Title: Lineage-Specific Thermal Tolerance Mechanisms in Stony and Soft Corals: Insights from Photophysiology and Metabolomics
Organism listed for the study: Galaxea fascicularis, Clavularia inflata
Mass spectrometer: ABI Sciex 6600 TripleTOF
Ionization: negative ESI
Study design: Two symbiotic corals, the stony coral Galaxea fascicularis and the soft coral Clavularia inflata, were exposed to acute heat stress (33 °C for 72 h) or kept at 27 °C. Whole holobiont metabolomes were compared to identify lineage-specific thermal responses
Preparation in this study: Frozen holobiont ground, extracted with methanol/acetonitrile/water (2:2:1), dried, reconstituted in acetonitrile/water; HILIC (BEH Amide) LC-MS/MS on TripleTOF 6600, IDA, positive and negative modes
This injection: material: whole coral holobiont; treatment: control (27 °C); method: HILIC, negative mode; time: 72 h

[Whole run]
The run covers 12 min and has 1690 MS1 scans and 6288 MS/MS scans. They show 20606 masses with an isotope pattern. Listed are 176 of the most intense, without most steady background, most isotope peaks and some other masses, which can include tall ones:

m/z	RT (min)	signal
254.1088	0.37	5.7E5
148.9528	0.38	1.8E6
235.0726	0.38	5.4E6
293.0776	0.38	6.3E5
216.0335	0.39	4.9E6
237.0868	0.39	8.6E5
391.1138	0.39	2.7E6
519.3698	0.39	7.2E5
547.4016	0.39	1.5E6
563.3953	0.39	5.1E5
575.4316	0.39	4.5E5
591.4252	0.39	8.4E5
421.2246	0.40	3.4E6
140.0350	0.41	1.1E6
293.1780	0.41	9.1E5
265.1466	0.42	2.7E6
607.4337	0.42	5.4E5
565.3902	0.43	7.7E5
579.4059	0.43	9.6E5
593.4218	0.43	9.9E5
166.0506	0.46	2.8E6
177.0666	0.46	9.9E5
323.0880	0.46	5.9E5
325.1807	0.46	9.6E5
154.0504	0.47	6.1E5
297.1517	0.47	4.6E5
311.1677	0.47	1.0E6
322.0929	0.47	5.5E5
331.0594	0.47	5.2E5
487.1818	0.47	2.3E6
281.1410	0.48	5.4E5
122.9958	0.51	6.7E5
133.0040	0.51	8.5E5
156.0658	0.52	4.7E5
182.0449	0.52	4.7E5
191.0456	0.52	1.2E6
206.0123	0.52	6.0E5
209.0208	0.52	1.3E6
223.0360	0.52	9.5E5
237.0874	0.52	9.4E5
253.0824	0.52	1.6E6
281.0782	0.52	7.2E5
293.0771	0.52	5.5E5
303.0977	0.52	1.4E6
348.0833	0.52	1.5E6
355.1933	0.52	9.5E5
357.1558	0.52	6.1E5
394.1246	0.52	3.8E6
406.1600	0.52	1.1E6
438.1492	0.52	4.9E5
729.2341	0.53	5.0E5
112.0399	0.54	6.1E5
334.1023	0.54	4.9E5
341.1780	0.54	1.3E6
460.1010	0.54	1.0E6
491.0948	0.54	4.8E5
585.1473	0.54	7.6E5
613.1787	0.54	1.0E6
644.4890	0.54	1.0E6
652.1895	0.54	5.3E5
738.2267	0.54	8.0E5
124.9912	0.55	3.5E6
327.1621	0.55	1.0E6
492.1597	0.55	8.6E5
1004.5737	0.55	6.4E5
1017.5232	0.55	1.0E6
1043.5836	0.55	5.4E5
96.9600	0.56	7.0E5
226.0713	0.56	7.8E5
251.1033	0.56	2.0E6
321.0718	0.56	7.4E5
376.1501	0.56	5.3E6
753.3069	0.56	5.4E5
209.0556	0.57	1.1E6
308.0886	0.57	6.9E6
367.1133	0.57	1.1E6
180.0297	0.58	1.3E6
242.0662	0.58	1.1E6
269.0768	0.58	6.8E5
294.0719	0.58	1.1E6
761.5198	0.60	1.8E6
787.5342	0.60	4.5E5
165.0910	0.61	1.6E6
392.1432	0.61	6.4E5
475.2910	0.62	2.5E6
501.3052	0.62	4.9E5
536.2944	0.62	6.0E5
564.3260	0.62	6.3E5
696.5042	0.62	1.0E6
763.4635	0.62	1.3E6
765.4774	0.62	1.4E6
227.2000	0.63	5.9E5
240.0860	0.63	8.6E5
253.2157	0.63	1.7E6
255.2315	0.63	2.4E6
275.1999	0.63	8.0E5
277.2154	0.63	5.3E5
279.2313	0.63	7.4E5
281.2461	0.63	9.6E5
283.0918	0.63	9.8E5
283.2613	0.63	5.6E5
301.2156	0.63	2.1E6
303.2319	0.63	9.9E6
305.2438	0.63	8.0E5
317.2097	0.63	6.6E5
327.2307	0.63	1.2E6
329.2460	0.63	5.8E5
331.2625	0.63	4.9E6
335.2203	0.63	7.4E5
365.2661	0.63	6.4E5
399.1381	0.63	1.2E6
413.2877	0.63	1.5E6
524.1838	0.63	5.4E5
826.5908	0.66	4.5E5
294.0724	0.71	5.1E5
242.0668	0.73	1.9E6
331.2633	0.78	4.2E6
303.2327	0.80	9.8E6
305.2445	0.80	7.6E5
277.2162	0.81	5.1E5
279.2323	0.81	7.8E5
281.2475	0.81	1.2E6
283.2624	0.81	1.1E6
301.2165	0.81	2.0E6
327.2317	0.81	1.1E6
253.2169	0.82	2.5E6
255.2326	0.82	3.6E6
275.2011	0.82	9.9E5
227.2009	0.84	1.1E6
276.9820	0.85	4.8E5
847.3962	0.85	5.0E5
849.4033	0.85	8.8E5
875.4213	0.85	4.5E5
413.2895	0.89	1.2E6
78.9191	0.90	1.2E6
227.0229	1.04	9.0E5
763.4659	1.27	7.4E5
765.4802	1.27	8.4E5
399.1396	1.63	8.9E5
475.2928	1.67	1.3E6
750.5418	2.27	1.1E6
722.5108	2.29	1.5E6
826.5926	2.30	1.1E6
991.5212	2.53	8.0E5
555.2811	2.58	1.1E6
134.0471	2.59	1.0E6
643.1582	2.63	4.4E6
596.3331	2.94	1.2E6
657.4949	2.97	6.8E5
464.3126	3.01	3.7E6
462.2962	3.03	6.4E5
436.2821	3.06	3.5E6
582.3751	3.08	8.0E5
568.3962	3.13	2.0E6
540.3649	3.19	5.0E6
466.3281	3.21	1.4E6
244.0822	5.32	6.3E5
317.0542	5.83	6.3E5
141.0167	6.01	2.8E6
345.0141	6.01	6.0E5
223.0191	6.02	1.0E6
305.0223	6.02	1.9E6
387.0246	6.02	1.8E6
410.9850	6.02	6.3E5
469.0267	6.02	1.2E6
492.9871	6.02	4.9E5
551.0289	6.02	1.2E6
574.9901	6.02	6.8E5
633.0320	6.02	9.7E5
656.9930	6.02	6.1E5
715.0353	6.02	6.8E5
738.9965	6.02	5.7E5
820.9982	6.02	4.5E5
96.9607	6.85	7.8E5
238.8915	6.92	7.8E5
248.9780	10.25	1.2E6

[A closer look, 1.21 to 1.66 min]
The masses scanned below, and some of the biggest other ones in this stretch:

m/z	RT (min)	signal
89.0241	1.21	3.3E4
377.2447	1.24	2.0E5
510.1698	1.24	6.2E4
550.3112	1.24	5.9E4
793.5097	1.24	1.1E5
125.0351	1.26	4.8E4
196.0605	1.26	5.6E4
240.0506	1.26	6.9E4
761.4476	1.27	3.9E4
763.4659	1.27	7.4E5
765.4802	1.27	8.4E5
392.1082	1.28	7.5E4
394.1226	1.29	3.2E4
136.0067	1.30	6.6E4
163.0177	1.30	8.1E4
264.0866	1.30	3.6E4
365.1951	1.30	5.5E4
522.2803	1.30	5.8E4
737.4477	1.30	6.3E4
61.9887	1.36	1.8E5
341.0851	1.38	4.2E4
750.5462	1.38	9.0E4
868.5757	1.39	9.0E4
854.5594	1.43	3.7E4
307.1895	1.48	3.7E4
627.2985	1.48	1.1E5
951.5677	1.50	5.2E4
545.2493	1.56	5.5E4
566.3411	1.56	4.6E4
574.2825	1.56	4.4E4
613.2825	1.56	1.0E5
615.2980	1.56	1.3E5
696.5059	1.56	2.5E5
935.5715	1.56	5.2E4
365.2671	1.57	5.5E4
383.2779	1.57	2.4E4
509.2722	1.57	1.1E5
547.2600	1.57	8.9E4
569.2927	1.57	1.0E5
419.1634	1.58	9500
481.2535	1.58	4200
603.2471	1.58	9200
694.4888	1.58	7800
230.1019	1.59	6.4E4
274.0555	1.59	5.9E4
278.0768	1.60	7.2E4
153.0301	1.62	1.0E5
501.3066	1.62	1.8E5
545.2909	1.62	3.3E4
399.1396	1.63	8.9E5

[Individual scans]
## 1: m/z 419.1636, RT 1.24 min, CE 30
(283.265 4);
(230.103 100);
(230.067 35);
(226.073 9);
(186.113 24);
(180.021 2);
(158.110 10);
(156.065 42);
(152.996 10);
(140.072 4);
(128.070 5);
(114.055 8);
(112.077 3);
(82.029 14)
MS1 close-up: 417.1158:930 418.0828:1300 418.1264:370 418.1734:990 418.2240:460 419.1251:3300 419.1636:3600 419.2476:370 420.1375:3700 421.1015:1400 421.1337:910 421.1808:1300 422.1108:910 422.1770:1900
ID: Ion formula probably C20H28NaO8-. This ion alone may not settle the call. Much of the strong signal is not assigned to this ion. The spectrum may be mixed.

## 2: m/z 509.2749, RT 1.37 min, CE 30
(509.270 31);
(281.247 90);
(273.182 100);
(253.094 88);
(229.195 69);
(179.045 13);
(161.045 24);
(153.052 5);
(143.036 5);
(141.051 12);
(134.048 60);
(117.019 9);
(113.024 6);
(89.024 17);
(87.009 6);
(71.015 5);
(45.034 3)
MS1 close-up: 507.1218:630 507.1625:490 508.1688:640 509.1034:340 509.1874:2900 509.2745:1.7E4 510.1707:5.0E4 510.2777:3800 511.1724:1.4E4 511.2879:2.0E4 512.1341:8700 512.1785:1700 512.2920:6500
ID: Ion formula probably C27H41O9-.
Annotated peaks: 71.015 C3H3O2- | 87.009 C3H3O3- | 89.024 C3H5O3- | 113.024 C5H5O3- | 117.019 C4H5O4- | 143.036 C6H7O4- | 161.045 C6H9O5- | 229.195 C17H25- | 253.094 C9H17O8- | 281.247 C18H33O2- | 509.270 C27H41O9- (precursor)

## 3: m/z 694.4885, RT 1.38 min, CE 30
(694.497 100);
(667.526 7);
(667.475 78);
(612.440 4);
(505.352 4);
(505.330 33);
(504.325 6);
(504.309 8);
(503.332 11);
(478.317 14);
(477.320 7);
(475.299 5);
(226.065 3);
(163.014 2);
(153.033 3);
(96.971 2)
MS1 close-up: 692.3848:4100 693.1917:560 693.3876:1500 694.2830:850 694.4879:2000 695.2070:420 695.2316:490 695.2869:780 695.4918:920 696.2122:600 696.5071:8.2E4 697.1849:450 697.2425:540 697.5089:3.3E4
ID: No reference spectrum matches. Candidate ion formulas, none certain: C39H68NO9-, score 0.67. Top candidate: [M-H]- of C39H69NO9. If C39H68NO9-: fragment formulas: 667.475 C38H67O9-, 505.352 C30H49O6-, 503.332 C30H47O6-, 478.317 C27H44NO6-, 477.320 C28H45O6-. Precursor loses HCN to 667.475.

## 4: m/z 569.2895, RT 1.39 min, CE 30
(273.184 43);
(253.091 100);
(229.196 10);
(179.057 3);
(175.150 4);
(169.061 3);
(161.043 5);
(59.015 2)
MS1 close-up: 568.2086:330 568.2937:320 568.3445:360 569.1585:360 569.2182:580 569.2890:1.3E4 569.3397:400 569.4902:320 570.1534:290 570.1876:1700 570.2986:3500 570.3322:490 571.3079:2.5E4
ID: Elutes with scan 2, and together they fit one molecule, C27H42O9, as [M-H]- there and [M+CH3COO]- here. That would make the ion C29H45O11-.
Annotated peaks: 175.150 C13H19- | 229.196 C17H25- | 253.091 C9H17O8- | 273.184 C18H25O2-

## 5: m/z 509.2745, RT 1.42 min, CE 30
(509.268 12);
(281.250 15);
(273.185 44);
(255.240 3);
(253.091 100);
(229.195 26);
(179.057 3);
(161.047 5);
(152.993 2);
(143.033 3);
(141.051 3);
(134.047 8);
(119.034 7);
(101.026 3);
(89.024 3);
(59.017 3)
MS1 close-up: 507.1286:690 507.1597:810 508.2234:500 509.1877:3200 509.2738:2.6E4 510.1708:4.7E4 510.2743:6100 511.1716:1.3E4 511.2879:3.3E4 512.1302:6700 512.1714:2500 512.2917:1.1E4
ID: Probably MGMG 18:5, C27H42O9, as [M-H]-.
Annotated peaks: 119.034 C4H7O4- | 161.047 C6H9O5- | 229.195 C17H25- | 253.091 C9H17O8- | 273.185 C18H25O2- | 281.250 C18H33O2-

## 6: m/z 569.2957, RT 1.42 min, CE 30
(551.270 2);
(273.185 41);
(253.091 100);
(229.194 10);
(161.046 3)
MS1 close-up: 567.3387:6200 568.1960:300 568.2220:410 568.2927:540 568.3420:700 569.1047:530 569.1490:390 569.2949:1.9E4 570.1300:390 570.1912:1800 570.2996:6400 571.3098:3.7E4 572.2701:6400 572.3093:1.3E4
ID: Appears at about the same time as scan 5, and the two masses fit one molecule, C27H42O9, as [M-H]- there and [M+CH3COO]- here. So this ion is probably C29H45O11-.
Annotated peaks: 229.194 C17H25- | 253.091 C9H17O8- | 273.185 C18H25O2-

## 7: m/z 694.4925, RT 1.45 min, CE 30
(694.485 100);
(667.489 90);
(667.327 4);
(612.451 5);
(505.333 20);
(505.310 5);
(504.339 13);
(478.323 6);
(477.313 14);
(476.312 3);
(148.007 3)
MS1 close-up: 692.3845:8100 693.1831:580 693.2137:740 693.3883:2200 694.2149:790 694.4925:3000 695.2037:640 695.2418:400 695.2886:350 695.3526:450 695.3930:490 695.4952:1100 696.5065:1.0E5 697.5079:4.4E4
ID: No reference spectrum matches. Candidate ion formulas, none certain: C36H72NO9S-, score 0.14.

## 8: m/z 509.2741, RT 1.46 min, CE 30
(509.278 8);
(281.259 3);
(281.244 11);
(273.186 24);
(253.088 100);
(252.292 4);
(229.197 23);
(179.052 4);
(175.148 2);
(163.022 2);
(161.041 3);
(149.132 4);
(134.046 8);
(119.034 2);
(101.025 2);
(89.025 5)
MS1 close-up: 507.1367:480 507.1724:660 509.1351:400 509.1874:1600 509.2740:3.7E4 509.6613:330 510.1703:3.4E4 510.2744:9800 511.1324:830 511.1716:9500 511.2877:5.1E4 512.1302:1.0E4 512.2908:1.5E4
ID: Probably MGMG 18:5, C27H42O9, as [M-H]-.
Annotated peaks: 89.025 C3H5O3- | 149.132 C11H17- | 229.197 C17H25- | 253.088 C16H13O3- | 273.186 C18H25O2- | 509.278 C27H41O9- (precursor)

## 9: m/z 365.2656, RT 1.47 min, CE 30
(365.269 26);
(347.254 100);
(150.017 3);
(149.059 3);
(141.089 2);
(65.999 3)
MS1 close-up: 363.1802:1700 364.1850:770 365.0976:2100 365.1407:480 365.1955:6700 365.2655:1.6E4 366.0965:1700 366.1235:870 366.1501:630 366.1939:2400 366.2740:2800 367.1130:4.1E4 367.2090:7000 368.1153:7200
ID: Ion formula probably C22H37O4-. This scan alone may not settle the call.

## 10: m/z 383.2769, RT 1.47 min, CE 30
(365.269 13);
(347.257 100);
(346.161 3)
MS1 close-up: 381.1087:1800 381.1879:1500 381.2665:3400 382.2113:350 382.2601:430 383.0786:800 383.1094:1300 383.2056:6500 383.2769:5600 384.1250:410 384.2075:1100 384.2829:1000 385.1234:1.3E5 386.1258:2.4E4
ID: C22H39O5-; most likely C22H40O5 as [M-H]-. No structure assigned. The spectrum may be mixed.
Annotated peaks: 347.257 C22H35O3- loss of 2 H2O | 365.269 C22H37O4- loss of H2O
Ranked candidates for C22H40O5 [M-H]-: CCCCC(C)CC(O)CCC1C(O)CC(=O)C1CCCCCCC(=O)O (in silico): 0.07 | CCCCC(C)(O)CC=CC1C(O)CC(=O)C1CCCCCCC(O)CO: 0.03 | CCCCC(C)(C)C(O)CCC1C(O)CC(=O)C1CCCCCCC(=O)O (in silico): 0.03 | something else: 0.87

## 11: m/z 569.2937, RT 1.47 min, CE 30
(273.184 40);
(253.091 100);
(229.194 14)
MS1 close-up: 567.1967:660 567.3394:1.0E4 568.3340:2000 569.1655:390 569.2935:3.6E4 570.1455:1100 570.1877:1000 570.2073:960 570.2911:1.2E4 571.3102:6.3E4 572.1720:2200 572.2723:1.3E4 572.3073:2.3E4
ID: Appears at about the same time as scan 5, and the two masses fit one molecule, C27H42O9, as [M-H]- there and [M+CH3COO]- here. A weak lead: MGMG 18:5, C27H42O9, [M+CH3COO]-.
Annotated peaks: 229.194 C17H25- | 253.091 C9H17O8- | 273.184 C18H25O2-

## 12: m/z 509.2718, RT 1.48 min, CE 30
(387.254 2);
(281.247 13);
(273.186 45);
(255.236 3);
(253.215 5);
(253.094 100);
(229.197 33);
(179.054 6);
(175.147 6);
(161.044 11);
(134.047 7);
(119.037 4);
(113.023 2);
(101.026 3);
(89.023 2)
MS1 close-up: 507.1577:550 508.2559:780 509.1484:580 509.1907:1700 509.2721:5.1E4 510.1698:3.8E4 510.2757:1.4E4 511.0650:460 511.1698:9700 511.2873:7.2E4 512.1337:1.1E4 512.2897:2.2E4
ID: Probably MGMG 18:5, C27H42O9, as [M-H]-.
Annotated peaks: 161.044 C6H9O5- | 229.197 C17H25- | 253.094 C9H17O8- | 253.215 C16H29O2- | 273.186 C18H25O2- | 281.247 C18H33O2-

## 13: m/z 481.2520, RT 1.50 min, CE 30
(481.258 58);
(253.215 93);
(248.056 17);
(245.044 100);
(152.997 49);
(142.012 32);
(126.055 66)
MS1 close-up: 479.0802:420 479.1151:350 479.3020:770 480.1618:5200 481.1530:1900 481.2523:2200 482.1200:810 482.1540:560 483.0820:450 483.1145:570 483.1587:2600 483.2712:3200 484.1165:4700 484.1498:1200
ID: A weak lead: LPG 16:1, C22H43O9P, [M-H]-. The spectrum may be mixed.
Annotated peaks: 152.997 C3H6O5P- | 253.215 C16H29O2- | 481.258 C22H42O9P- (precursor)

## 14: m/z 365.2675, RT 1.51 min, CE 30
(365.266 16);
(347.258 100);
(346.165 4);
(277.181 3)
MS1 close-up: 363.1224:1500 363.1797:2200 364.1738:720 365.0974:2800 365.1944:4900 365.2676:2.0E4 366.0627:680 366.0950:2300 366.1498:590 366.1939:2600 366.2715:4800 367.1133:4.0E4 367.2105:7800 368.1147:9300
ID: Appears at about the same time as scan 10, and together they fit one molecule, C22H40O5, as [M-H]- there and [M-H-H2O]- here. That would make the ion C22H37O4-.
Annotated peaks: 347.258 C22H35O3- loss of H2O | 365.266 C22H37O4- (precursor)

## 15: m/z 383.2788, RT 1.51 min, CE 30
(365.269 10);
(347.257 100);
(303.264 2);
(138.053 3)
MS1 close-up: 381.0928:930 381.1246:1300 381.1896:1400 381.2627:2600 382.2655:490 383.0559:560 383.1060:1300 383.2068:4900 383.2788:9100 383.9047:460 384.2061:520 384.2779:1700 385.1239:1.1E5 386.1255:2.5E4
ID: C22H39O5-; most likely C22H40O5 as [M-H]-. No structure assigned. Class: Fatty Acyls.
Annotated peaks: 347.257 C22H35O3- loss of 2 H2O | 365.269 C22H37O4- loss of H2O
Ranked candidates for C22H40O5 [M-H]-: CCCCC(C)(O)CC=CC1C(O)CC(=O)C1CCCCCCC(O)CO: 0.07 | CCCCC(C)CC(O)CCC1C(O)CC(=O)C1CCCCCCC(=O)O (in silico): 0.04 | something else: 0.89

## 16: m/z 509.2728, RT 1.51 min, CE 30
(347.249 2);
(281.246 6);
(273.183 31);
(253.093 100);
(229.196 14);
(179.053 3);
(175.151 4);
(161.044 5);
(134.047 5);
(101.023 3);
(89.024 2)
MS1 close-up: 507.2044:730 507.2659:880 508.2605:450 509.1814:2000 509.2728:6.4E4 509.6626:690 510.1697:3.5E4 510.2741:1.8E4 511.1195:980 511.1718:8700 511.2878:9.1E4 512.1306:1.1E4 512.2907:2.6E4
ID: Probably MGMG 18:5, C27H42O9, as [M-H]-.
Annotated peaks: 161.044 C6H9O5- | 229.196 C17H25- | 253.093 C9H17O8- | 273.183 C18H25O2- | 281.246 C18H33O2-

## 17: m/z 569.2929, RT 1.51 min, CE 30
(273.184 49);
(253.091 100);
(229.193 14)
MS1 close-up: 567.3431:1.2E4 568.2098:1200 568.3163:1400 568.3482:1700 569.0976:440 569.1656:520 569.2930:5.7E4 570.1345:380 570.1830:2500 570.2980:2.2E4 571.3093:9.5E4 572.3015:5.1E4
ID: Comes out with scan 5, and the two masses fit one molecule, C27H42O9, as [M-H]- there and [M+CH3COO]- here. A weak lead: MGMG 18:5, C27H42O9, [M+CH3COO]-.
Annotated peaks: 253.091 C9H17O8- | 273.184 C18H25O2-

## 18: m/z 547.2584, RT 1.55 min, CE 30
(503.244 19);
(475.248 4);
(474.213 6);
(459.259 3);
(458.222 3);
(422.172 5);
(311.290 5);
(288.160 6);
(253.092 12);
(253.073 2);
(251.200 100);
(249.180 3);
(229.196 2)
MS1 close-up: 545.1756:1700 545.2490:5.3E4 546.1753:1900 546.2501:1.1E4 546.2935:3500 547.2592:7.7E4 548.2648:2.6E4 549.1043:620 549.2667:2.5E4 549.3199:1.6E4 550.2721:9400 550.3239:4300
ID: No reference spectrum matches. Candidate ion formulas, none certain: C35H35N2O4-, score 0.08.

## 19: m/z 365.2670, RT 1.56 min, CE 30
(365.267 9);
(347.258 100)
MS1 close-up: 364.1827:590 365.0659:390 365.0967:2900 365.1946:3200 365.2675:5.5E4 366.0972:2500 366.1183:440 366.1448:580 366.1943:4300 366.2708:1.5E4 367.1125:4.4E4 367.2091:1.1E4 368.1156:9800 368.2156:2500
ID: Elutes with scan 10, and together they fit one molecule, C22H40O5, as [M-H]- there and [M-H-H2O]- here. The ion is then C22H37O4-.
Annotated peaks: 347.258 C22H35O3- loss of H2O | 365.267 C22H37O4- (precursor)

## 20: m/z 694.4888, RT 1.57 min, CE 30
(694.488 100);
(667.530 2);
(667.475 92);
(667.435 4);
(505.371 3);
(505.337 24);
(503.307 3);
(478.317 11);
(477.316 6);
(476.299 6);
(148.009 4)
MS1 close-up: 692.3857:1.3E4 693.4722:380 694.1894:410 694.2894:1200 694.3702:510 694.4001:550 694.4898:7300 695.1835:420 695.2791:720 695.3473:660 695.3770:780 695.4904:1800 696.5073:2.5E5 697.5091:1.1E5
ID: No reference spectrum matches. Candidate ion formulas, none certain: C39H68NO9-, score 0.64. Top candidate: [M-H]- of C39H69NO9. If C39H68NO9-: assigned product ions: 667.475 C38H67O9-, 505.337 C26H49O9-, 478.317 C27H44NO6-, 477.316 C28H45O6-, 476.299 C27H42NO6-. Precursor loses HCN to 667.475.

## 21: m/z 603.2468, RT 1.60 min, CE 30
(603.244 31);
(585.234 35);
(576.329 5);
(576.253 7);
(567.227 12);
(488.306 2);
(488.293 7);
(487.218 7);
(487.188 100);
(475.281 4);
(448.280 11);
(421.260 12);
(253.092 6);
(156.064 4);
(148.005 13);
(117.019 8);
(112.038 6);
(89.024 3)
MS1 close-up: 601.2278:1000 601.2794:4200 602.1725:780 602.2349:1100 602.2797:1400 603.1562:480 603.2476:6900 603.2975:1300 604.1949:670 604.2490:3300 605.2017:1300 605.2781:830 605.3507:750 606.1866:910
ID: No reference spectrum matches. Candidate ion formulas, none certain: C29H39N4O8S-, score 0.12. Precursor loses H2O to 585.234, 2 H2O to 567.227.

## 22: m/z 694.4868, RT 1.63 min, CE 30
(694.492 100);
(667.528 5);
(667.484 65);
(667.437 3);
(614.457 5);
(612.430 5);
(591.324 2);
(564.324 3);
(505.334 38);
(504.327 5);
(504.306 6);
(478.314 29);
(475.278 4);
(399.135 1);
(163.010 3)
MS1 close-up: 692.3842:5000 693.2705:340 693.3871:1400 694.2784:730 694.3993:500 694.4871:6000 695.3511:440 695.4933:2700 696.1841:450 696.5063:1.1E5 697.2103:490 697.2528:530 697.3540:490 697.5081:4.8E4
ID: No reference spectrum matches. Candidate ion formulas, none certain: C39H68NO9-, score 0.46.

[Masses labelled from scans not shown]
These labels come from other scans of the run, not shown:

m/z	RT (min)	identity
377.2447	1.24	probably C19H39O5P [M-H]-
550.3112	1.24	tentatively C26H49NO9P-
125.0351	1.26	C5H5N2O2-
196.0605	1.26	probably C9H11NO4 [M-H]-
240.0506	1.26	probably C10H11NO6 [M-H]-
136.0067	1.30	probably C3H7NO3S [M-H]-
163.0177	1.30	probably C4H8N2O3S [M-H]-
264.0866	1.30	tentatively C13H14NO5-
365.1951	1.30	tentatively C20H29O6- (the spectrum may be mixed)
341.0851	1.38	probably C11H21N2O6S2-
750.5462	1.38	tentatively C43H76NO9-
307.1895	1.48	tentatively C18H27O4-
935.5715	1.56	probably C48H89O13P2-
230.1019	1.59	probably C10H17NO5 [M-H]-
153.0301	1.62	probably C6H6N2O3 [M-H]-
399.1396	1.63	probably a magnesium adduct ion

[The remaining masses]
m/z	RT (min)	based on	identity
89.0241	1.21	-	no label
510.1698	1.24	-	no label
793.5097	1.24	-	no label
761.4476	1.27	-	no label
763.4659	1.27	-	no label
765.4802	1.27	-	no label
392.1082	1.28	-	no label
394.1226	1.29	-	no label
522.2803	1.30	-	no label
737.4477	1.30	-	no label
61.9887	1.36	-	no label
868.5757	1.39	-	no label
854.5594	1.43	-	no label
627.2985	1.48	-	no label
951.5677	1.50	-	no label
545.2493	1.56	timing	probably [M+Cl]- of the molecule that gives 509.2722 (likely MGMG 18:5)
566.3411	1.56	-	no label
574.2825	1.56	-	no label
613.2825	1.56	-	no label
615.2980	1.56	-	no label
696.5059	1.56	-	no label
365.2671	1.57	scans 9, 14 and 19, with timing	probably [M-H-H2O]- of the molecule that gives 383.2779 (C22H40O5)
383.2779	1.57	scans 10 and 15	probably C22H40O5 [M-H]- (the spectrum may be mixed)
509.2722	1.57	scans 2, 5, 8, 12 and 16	likely MGMG 18:5, C27H42O9 [M-H]-
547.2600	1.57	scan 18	no label
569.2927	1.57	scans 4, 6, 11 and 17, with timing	probably [M+CH3COO]- of the molecule that gives 509.2722 (likely MGMG 18:5)
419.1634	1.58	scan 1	tentatively C20H28NaO8- (the spectrum may be mixed)
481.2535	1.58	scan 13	tentatively LPG 16:1, C22H43O9P [M-H]- (the spectrum may be mixed)
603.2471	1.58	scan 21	no label
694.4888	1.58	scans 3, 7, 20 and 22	no label
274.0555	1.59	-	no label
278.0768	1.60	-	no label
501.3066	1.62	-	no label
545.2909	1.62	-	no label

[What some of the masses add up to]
- At 1.57 min, 3 masses probably come from one molecule, likely MGMG 18:5 (C27H42O9): 509.2722 [M-H]-, 569.2927 [M+CH3COO]- and 545.2493 [M+Cl]-.
- At 1.57 min, 2 masses probably come from one molecule, C22H40O5: 383.2779 [M-H]- and 365.2671 [M-H-H2O]-.